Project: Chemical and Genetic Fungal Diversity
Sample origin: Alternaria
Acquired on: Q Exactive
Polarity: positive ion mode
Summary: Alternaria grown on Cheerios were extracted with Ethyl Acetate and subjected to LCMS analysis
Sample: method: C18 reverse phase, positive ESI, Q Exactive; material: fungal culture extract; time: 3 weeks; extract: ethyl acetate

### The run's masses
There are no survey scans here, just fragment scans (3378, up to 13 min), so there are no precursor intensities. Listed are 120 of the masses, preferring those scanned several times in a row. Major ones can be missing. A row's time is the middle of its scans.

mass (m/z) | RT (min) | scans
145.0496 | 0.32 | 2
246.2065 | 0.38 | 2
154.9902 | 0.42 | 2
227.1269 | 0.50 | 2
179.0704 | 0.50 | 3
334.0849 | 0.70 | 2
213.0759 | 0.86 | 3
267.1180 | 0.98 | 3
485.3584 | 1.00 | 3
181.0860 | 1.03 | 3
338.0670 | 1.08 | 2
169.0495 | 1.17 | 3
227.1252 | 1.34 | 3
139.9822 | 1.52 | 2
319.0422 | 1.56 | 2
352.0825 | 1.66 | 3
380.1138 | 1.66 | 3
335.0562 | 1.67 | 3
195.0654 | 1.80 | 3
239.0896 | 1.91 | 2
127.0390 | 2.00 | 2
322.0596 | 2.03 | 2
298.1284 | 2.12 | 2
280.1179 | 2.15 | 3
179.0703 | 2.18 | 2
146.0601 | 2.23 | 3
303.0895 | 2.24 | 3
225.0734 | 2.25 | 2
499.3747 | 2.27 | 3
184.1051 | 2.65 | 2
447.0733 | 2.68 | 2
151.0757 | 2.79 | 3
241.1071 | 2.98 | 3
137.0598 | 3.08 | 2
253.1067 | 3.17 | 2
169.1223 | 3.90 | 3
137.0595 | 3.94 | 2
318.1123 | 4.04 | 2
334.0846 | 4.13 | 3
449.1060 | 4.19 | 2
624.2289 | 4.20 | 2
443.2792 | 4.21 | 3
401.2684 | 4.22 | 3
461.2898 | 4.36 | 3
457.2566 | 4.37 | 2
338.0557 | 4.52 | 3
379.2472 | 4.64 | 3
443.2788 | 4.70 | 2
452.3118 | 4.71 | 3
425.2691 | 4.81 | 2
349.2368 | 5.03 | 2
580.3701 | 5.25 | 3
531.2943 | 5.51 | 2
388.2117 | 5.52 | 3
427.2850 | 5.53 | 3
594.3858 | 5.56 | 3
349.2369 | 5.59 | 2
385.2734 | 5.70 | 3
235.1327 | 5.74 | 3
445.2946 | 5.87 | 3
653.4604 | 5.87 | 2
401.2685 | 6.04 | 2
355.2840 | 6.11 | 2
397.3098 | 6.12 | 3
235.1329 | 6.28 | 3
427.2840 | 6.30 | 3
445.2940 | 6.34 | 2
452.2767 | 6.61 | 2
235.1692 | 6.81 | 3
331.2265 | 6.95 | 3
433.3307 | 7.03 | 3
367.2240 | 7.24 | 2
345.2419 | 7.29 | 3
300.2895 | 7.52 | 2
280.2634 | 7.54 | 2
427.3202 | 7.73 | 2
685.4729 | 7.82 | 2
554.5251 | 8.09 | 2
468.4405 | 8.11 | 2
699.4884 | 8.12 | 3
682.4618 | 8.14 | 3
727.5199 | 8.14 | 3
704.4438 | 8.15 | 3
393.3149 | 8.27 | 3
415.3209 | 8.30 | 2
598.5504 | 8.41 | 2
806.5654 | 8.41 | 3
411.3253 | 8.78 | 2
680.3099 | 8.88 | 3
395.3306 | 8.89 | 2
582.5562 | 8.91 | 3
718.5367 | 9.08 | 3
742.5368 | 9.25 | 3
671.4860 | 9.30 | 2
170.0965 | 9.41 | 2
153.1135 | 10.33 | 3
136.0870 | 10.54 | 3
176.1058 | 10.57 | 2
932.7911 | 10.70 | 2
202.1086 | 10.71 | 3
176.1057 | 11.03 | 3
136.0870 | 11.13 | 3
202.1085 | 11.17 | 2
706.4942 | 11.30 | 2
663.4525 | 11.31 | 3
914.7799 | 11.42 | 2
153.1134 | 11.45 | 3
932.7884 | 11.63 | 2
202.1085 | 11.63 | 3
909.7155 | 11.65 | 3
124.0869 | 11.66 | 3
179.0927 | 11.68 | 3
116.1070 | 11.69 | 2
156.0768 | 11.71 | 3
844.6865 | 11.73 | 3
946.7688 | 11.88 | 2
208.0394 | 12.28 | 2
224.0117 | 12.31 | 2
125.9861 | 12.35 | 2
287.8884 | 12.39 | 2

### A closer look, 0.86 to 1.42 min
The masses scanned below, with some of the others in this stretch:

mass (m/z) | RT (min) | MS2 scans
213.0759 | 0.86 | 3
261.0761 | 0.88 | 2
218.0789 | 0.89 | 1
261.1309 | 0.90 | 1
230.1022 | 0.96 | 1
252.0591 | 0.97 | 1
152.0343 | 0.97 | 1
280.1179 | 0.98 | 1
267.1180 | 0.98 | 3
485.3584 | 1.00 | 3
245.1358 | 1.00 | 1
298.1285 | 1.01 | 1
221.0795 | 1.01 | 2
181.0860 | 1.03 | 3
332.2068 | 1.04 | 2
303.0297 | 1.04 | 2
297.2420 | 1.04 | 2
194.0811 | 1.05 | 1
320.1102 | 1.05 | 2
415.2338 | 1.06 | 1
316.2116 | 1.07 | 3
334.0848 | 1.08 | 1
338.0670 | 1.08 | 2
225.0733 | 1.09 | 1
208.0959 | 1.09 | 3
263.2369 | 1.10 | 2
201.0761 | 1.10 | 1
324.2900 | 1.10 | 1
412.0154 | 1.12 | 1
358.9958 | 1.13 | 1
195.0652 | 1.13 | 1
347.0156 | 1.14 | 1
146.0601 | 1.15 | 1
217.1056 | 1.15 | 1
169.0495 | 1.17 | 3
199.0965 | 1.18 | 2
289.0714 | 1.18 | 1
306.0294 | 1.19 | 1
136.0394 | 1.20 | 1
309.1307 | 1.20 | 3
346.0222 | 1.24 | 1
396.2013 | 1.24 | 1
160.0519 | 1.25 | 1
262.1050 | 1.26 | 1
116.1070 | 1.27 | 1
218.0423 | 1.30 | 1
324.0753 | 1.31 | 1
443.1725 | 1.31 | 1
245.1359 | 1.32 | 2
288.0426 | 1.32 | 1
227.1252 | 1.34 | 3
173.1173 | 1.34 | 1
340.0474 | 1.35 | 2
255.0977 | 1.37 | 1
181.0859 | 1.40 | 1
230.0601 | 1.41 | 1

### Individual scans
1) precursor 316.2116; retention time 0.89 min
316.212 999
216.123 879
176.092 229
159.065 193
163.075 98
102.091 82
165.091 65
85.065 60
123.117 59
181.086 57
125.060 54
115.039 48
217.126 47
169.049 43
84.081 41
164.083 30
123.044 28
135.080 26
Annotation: [M+H]+ of C16H29NO5; best candidate, uncertain: COC(=O)CCC(=O)OCCN1C(C)(C)CC(O)CC1(C)C. Confidence 0.63.
Candidates for C16H29NO5 [M+H]+, with the chance of each:
  COC(=O)CCC(=O)OCCN1C(C)(C)CC(O)CC1(C)C (63%)
  C=C(CC(=O)OC)OOCCN1C(C)(C)CC(O)CC1(C)C (6%)
  COC(=O)CCC(=O)OCCN1C(C)(C)CCC(O)C1(C)C (3%)
  other (28%)
Assigned peaks:
  316.212 C16H30NO5+ precursor
  216.123 C10H18NO4+
  176.092 C7H14NO4+
  169.049 C8H9O4+
  165.091 C10H13O2+
  163.075 C10H11O2+
  159.065 C7H11O4+
  125.060 C7H9O2+
  123.117 C9H15+
  115.039 C5H7O3+
  102.091 C5H12NO+
  85.065 C5H9O+
  84.081 C5H10N+

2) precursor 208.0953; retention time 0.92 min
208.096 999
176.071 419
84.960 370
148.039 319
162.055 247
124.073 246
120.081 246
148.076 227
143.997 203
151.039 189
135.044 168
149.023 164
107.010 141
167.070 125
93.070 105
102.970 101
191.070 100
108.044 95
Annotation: Mass differences fit NH3 to 191.070. Small ions: 120.081 C8H10N+, 108.044 C6H6NO+, 93.070 C7H9+.

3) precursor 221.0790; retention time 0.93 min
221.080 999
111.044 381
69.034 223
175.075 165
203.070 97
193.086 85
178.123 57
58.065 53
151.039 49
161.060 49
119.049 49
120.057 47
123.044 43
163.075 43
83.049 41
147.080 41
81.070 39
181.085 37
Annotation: Ion formula probably C12H13O4+. Confidence 0.89.
Assigned peaks:
  221.080 C12H13O4+ precursor
  203.070 C12H11O3+
  193.086 C11H13O3+
  175.075 C11H11O2+
  163.075 C10H11O2+
  161.060 C10H9O2+
  151.039 C8H7O3+
  147.080 C10H11O+
  123.044 C7H7O2+
  120.057 C8H8O+•
  119.049 C8H7O+
  111.044 C6H7O2+
  83.049 C5H7O+
  81.070 C6H9+
  69.034 C4H5O+

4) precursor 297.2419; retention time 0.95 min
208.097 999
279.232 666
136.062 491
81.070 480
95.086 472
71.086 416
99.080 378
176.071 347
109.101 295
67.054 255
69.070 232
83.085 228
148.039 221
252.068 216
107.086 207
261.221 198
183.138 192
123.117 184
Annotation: Ion formula C18H33O3+; adduct and structure open. Confidence 1.00.
Assigned peaks:
  279.232 C18H31O2+
  261.221 C18H29O+
  183.138 C11H19O2+
  123.117 C9H15+
  109.101 C8H13+
  107.086 C8H11+
  99.080 C6H11O+
  95.086 C7H11+
  83.085 C6H11+
  81.070 C6H9+
  71.086 C5H11+
  69.070 C5H9+
  67.054 C5H7+

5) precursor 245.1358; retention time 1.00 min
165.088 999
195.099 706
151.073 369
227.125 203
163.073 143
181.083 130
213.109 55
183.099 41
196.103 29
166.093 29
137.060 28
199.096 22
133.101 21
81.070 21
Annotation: Ion formula probably C8H17N6O3+. Confidence 0.70.
Assigned peaks:
  227.125 C8H15N6O2+
  213.109 C7H13N6O2+
  195.099 C7H11N6O+
  183.099 C6H11N6O+
  181.083 C6H9N6O+
  165.088 C6H9N6+
  163.073 C6H7N6+

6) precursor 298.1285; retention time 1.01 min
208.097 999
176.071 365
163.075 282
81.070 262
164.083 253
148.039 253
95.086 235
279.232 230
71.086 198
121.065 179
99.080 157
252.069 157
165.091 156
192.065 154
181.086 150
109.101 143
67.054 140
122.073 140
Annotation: Ion formula probably C14H20NO6+. Confidence 0.77.
Assigned peaks:
  208.097 C11H14NO3+
  192.065 C10H10NO3+
  181.086 C10H13O3+
  176.071 C10H10NO2+
  165.091 C10H13O2+
  164.083 C10H12O2+•
  163.075 C10H11O2+
  148.039 C8H6NO2+
  122.073 C8H10O+•
  121.065 C8H9O+
  109.101 C8H13+
  99.080 C6H11O+
  95.086 C7H11+
  81.070 C6H9+
  71.086 C5H11+
  67.054 C5H7+

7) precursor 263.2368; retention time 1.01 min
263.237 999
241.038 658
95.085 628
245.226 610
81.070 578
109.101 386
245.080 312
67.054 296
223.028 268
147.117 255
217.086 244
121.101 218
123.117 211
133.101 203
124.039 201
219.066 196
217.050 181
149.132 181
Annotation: Ion formula C18H31O+; adduct and structure open. Confidence 1.00.
Assigned peaks:
  263.237 C18H31O+ precursor
  245.226 C18H29+
  149.132 C11H17+
  147.117 C11H15+
  133.101 C10H13+
  123.117 C9H15+
  121.101 C9H13+
  109.101 C8H13+
  95.085 C7H11+
  81.070 C6H9+
  67.054 C5H7+

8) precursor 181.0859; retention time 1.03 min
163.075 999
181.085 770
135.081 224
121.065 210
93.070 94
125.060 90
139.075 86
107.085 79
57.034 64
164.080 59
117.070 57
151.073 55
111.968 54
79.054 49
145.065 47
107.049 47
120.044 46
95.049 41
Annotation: Ion formula C10H13O3+; adduct and structure open. Confidence 1.00.
Assigned peaks:
  181.085 C10H13O3+ precursor
  163.075 C10H11O2+
  145.065 C10H9O+
  139.075 C8H11O2+
  135.081 C9H11O+
  125.060 C7H9O2+
  121.065 C8H9O+
  117.070 C9H9+
  107.085 C8H11+
  107.049 C7H7O+
  95.049 C6H7O+
  93.070 C7H9+
  79.054 C6H7+
  57.034 C3H5O+

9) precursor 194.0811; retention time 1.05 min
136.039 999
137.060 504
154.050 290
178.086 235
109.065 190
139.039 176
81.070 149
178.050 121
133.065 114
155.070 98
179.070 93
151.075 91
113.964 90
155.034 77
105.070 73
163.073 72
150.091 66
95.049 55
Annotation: Ion formula C10H12NO3+; adduct and structure open. Confidence 0.99.
Assigned peaks:
  178.050 C9H8NO3+
  155.070 C8H11O3+
  154.050 C7H8NO3+
  151.075 C9H11O2+
  150.091 C9H12NO+
  139.039 C7H7O3+
  137.060 C8H9O2+
  136.039 C7H6NO2+
  133.065 C9H9O+
  109.065 C7H9O+
  105.070 C8H9+
  95.049 C6H7O+
  81.070 C6H9+

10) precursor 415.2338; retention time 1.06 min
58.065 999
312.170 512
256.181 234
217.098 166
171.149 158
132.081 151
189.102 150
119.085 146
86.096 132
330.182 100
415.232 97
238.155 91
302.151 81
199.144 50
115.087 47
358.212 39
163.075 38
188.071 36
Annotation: Level 2: Tentoxin | C22H30N4O4 | [M+H]+ | CC(C)CC1NC(=O)C(C)N(C)C(=O)CNC(=O)C(=Cc2ccccc2)N(C)C1=O Stereochemistry is not determined. Belongs to Organic acids and derivatives / Carboxylic acids and derivatives.
Assigned peaks:
  415.232 C22H31N4O4+ precursor
  358.212 C20H28N3O3+
  312.170 C18H22N3O2+
  302.151 C16H20N3O3+
  256.181 C16H22N3+
  238.155 C12H20N3O2+
  217.098 C12H13N2O2+
  199.144 C10H19N2O2+
  189.102 C11H13N2O+
  188.071 C11H10NO2+
  171.149 C9H19N2O+
  132.081 C9H10N+
  115.087 C5H11N2O+
  86.096 C5H12N+
  58.065 C3H8N+

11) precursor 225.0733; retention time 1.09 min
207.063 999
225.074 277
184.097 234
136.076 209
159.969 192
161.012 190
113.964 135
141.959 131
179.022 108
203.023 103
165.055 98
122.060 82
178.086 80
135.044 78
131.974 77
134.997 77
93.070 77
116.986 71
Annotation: Ion formula C9H14NaO5+; adduct and structure open. Another ion of the same compound would help confirm this.

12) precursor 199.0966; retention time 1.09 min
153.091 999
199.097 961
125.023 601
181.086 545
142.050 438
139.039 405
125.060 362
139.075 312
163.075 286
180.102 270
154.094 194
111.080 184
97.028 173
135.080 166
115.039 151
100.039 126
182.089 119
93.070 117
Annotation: Ion formula C10H15O4+; adduct and structure open. Confidence 1.00.
Assigned peaks:
  199.097 C10H15O4+ precursor
  181.086 C10H13O3+
  163.075 C10H11O2+
  153.091 C9H13O2+
  139.075 C8H11O2+
  139.039 C7H7O3+
  135.080 C9H11O+
  125.060 C7H9O2+
  125.023 C6H5O3+
  115.039 C5H7O3+
  111.080 C7H11O+
  97.028 C5H5O2+
  93.070 C7H9+

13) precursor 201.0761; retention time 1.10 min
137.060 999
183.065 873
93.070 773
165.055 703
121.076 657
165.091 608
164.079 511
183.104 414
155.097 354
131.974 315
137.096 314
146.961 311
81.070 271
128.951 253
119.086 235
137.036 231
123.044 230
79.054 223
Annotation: Ion formula probably C9H13O5+.

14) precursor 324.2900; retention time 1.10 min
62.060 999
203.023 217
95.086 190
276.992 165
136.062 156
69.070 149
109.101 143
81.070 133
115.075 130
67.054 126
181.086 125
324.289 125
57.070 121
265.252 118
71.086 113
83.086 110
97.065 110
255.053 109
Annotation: Level 3: NAE 18:2 | C20H37NO2 | [M+H]+.
Assigned peaks:
  324.289 C20H38NO2+ precursor
  265.252 C18H33O+
  115.075 C6H11O2+
  109.101 C8H13+
  97.065 C6H9O+
  95.086 C7H11+
  83.086 C6H11+
  81.070 C6H9+
  71.086 C5H11+
  69.070 C5H9+
  67.054 C5H7+
  62.060 C2H8NO+
  57.070 C4H9+

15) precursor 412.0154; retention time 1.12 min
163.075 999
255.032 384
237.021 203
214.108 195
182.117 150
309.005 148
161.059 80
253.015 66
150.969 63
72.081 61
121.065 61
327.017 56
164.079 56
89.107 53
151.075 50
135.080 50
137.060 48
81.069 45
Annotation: Small ions: 121.065 C8H9O+, 89.107 C4H13N2+, 72.081 C4H10N+.

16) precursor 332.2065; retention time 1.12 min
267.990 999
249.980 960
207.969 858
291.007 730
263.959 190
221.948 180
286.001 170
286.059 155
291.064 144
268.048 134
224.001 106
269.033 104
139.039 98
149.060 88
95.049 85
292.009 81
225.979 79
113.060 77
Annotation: Ion formula probably C16H30NO6+. This scan alone may not settle the call. Much of the strong signal is not assigned to this ion.

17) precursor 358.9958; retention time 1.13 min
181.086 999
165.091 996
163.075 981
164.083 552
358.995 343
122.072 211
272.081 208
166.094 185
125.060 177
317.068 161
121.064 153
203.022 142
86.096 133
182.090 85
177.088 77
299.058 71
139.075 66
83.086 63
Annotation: Small ions: 125.060 C7H9O2+, 121.064 C8H9O+, 86.096 C5H12N+, 83.086 C6H11+.

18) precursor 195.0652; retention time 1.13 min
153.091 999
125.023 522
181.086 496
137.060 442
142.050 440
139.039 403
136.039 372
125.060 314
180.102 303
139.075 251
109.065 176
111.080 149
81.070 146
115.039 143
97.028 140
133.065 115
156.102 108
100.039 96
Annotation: Likely formula C10H10O4 ([M+H]+, ion C10H11O4+). Confidence 0.79.
Assigned peaks:
  139.075 C8H11O2+
  139.039 C7H7O3+
  137.060 C8H9O2+
  133.065 C9H9O+
  125.060 C7H9O2+
  125.023 C6H5O3+
  115.039 C5H7O3+
  111.080 C7H11O+
  109.065 C7H9O+
  97.028 C5H5O2+
  81.070 C6H9+

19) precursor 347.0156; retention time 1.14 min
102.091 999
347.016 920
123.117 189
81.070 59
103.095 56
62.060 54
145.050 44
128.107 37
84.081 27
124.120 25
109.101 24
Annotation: Small ions: 123.117 C9H15+, 102.091 C5H12NO+, 81.070 C6H9+, 62.060 C2H8NO+. Candidate ion formulas, none certain: C13H17BrClN2O2+ 0.11.

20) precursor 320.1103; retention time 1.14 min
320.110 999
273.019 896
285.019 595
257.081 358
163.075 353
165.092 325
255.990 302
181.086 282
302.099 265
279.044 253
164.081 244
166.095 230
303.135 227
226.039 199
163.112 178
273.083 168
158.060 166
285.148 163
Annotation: Ion formula C14H19NNaO6+; adduct and structure open. This scan alone may not settle the call.

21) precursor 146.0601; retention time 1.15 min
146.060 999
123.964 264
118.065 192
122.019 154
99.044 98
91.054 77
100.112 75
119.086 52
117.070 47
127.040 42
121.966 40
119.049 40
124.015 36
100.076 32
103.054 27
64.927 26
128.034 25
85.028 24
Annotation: Ion formula C9H8NO+; adduct and structure open. This scan alone may not settle the call.

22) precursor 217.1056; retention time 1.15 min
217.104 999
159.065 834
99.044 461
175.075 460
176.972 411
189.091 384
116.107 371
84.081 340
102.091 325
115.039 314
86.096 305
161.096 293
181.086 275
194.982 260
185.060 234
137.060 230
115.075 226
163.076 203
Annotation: Small ions: 159.065 C7H11O4+, 115.075 C6H11O2+, 115.039 C5H7O3+, 99.044 C5H7O2+, 86.096 C5H12N+, 84.081 C5H10N+.

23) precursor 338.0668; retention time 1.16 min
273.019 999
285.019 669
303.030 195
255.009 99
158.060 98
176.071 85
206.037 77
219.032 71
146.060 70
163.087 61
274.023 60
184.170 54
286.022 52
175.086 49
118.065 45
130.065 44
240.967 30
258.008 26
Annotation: Likely formula C12H14Cl2N2O4 ([M+NH4]+, ion C12H18Cl2N3O4+). Confidence 0.86.
Candidates for C12H14Cl2N2O4 [M+NH4]+, with the chance of each:
  NC(=O)c1ccc(C(O)C(CO)NC(=O)C(Cl)Cl)cc1 (18%)
  O=CNc1ccc(C(O)C(CO)NC(=O)C(Cl)Cl)cc1 (in silico) (12%)
  other (70%)
Assigned peaks:
  303.030 C12H13Cl2N2O3+
  285.019 C12H11Cl2N2O2+
  273.019 C11H11Cl2N2O2+
  255.009 C11H9Cl2N2O+
  219.032 C11H8ClN2O+
  206.037 C11H9ClNO+
  176.071 C10H10NO2+
  175.086 C10H11N2O+
  163.087 C9H11N2O+
  158.060 C10H8NO+
  146.060 C9H8NO+
  130.065 C9H8N+
  118.065 C8H8N+

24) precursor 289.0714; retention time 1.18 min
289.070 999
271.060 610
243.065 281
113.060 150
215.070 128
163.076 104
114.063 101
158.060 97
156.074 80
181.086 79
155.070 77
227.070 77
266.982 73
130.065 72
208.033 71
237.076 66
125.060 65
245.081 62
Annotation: Ion formula probably C15H13O6+. Confidence 0.83.
Assigned peaks:
  289.070 C15H13O6+ precursor
  271.060 C15H11O5+
  245.081 C14H13O4+
  243.065 C14H11O4+
  227.070 C14H11O3+
  215.070 C13H11O3+
  125.060 C7H9O2+

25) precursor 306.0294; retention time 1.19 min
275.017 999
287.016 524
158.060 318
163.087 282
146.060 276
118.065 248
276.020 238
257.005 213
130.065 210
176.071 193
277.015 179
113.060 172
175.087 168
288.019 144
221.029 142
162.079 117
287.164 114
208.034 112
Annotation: Small ions: 130.065 C9H8N+, 118.065 C8H8N+, 113.060 C6H9O2+.

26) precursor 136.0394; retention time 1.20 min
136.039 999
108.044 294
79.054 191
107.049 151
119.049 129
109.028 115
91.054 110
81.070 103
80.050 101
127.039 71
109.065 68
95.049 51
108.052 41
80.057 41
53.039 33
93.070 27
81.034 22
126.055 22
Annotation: Ion formula C7H6NO2+; adduct and structure open.

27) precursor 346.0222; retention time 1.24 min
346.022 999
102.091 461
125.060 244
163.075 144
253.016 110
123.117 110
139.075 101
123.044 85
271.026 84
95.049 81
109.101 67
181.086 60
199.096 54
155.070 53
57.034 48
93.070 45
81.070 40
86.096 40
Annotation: Small ions: 155.070 C8H11O3+, 139.075 C8H11O2+, 125.060 C7H9O2+, 123.117 C9H15+, 123.044 C7H7O2+, 109.101 C8H13+, 102.091 C5H12NO+, 95.049 C6H7O+, 93.070 C7H9+, 86.096 C5H12N+, 81.070 C6H9+, 57.034 C3H5O+.

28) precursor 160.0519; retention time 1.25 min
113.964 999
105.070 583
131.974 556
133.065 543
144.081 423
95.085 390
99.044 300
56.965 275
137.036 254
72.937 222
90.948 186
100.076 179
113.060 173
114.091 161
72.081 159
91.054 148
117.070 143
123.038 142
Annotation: Small ions: 100.076 C5H10NO+, 95.085 C7H11+, 91.054 C7H7+, 72.081 C4H10N+.

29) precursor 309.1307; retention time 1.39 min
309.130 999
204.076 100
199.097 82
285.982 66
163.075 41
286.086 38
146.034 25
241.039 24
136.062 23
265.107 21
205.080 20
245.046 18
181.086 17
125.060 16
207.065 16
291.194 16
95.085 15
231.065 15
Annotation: Likely formula C14H22O6 ([M+Na]+, ion C14H22NaO6+). This scan alone may not settle the call. Confidence 0.73.
Assigned peaks:
  309.130 C14H22NaO6+ precursor
  207.065 C11H11O4+
  204.076 C10H13NaO3+•
  199.097 C10H15O4+
  181.086 C10H13O3+
  163.075 C10H11O2+
  146.034 C7H7NaO2+•
  125.060 C7H9O2+
  95.085 C7H11+

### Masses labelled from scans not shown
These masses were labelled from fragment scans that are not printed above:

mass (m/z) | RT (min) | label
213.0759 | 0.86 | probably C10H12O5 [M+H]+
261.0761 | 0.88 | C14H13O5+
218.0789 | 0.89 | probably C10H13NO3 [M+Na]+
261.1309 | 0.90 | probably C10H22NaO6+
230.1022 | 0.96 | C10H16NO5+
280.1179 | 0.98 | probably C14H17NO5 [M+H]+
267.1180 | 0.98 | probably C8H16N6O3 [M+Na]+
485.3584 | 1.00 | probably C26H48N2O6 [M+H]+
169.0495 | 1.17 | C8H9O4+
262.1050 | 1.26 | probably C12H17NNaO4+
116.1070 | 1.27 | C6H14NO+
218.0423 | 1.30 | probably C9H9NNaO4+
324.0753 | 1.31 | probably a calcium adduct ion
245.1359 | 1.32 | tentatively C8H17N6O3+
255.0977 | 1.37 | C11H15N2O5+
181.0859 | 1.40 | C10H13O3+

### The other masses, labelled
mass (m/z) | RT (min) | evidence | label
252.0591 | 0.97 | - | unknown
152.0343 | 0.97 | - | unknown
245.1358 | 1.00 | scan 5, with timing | probably [M+H]+ of the molecule that gives 267.1180 (C8H16N6O3)
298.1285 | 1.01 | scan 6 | tentatively C14H20NO6+
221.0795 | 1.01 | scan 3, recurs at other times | tentatively C12H13O4+ (perhaps background, or a peak's tail)
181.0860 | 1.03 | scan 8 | C10H13O3+
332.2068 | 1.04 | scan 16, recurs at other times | tentatively C16H30NO6+ (the spectrum may be mixed) (perhaps background, or a peak's tail)
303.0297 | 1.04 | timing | probably [M+H-H2O]+ of the molecule that gives 338.0670 (C12H14Cl2N2O4)
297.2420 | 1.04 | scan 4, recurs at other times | C18H33O3+ (perhaps background, or a peak's tail)
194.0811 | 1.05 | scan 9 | C10H12NO3+
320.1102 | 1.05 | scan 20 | probably C14H19NNaO6+
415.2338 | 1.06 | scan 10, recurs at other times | putatively Tentoxin or an isomer, C22H30N4O4 [M+H]+ (perhaps background, or a peak's tail)
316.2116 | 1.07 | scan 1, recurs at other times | tentatively COC(=O)CCC(=O)OCCN1C(C)(C)CC(O)CC1(C)C, C16H29NO5 [M+H]+, usually a lab contaminant (perhaps background, or a peak's tail)
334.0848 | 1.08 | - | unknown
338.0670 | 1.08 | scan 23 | probably C12H14Cl2N2O4 [M+NH4]+
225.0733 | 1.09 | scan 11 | probably C9H14NaO5+
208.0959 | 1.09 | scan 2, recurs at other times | unknown (perhaps background, or a peak's tail)
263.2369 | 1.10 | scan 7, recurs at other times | C18H31O+ (perhaps background, or a peak's tail)
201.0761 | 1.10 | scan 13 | tentatively C9H13O5+
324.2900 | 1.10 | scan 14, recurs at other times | NAE 18:2, C20H37NO2 [M+H]+ (perhaps background, or a peak's tail)
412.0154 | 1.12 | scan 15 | unknown
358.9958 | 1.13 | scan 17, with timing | probably [M+K]+ of the molecule that gives 338.0670 (C12H14Cl2N2O4)
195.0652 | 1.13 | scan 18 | probably C10H10O4 [M+H]+
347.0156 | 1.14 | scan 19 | unknown
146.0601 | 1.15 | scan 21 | probably C9H8NO+
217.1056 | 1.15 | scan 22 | unknown
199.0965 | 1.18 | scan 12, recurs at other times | C10H15O4+ (perhaps background, or a peak's tail)
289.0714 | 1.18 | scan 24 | tentatively C15H13O6+
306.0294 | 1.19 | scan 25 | unknown
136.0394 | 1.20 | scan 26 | probably C7H6NO2+
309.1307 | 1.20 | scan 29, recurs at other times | probably C14H22O6 [M+Na]+ (perhaps background, or a peak's tail)
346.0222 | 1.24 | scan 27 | unknown
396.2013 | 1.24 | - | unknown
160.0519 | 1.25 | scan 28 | unknown
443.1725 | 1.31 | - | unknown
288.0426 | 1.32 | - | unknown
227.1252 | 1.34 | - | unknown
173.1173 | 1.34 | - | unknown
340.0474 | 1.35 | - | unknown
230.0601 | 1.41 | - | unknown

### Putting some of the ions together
- At 0.98 min, 2 masses probably come from one molecule, C8H16N6O3: 267.1180 [M+Na]+ and 245.1358 [M+H]+.
- At 1.08 min, 3 masses probably come from one molecule, C12H14Cl2N2O4: 338.0670 [M+NH4]+, 358.9958 [M+K]+ and 303.0297 [M+H-H2O]+.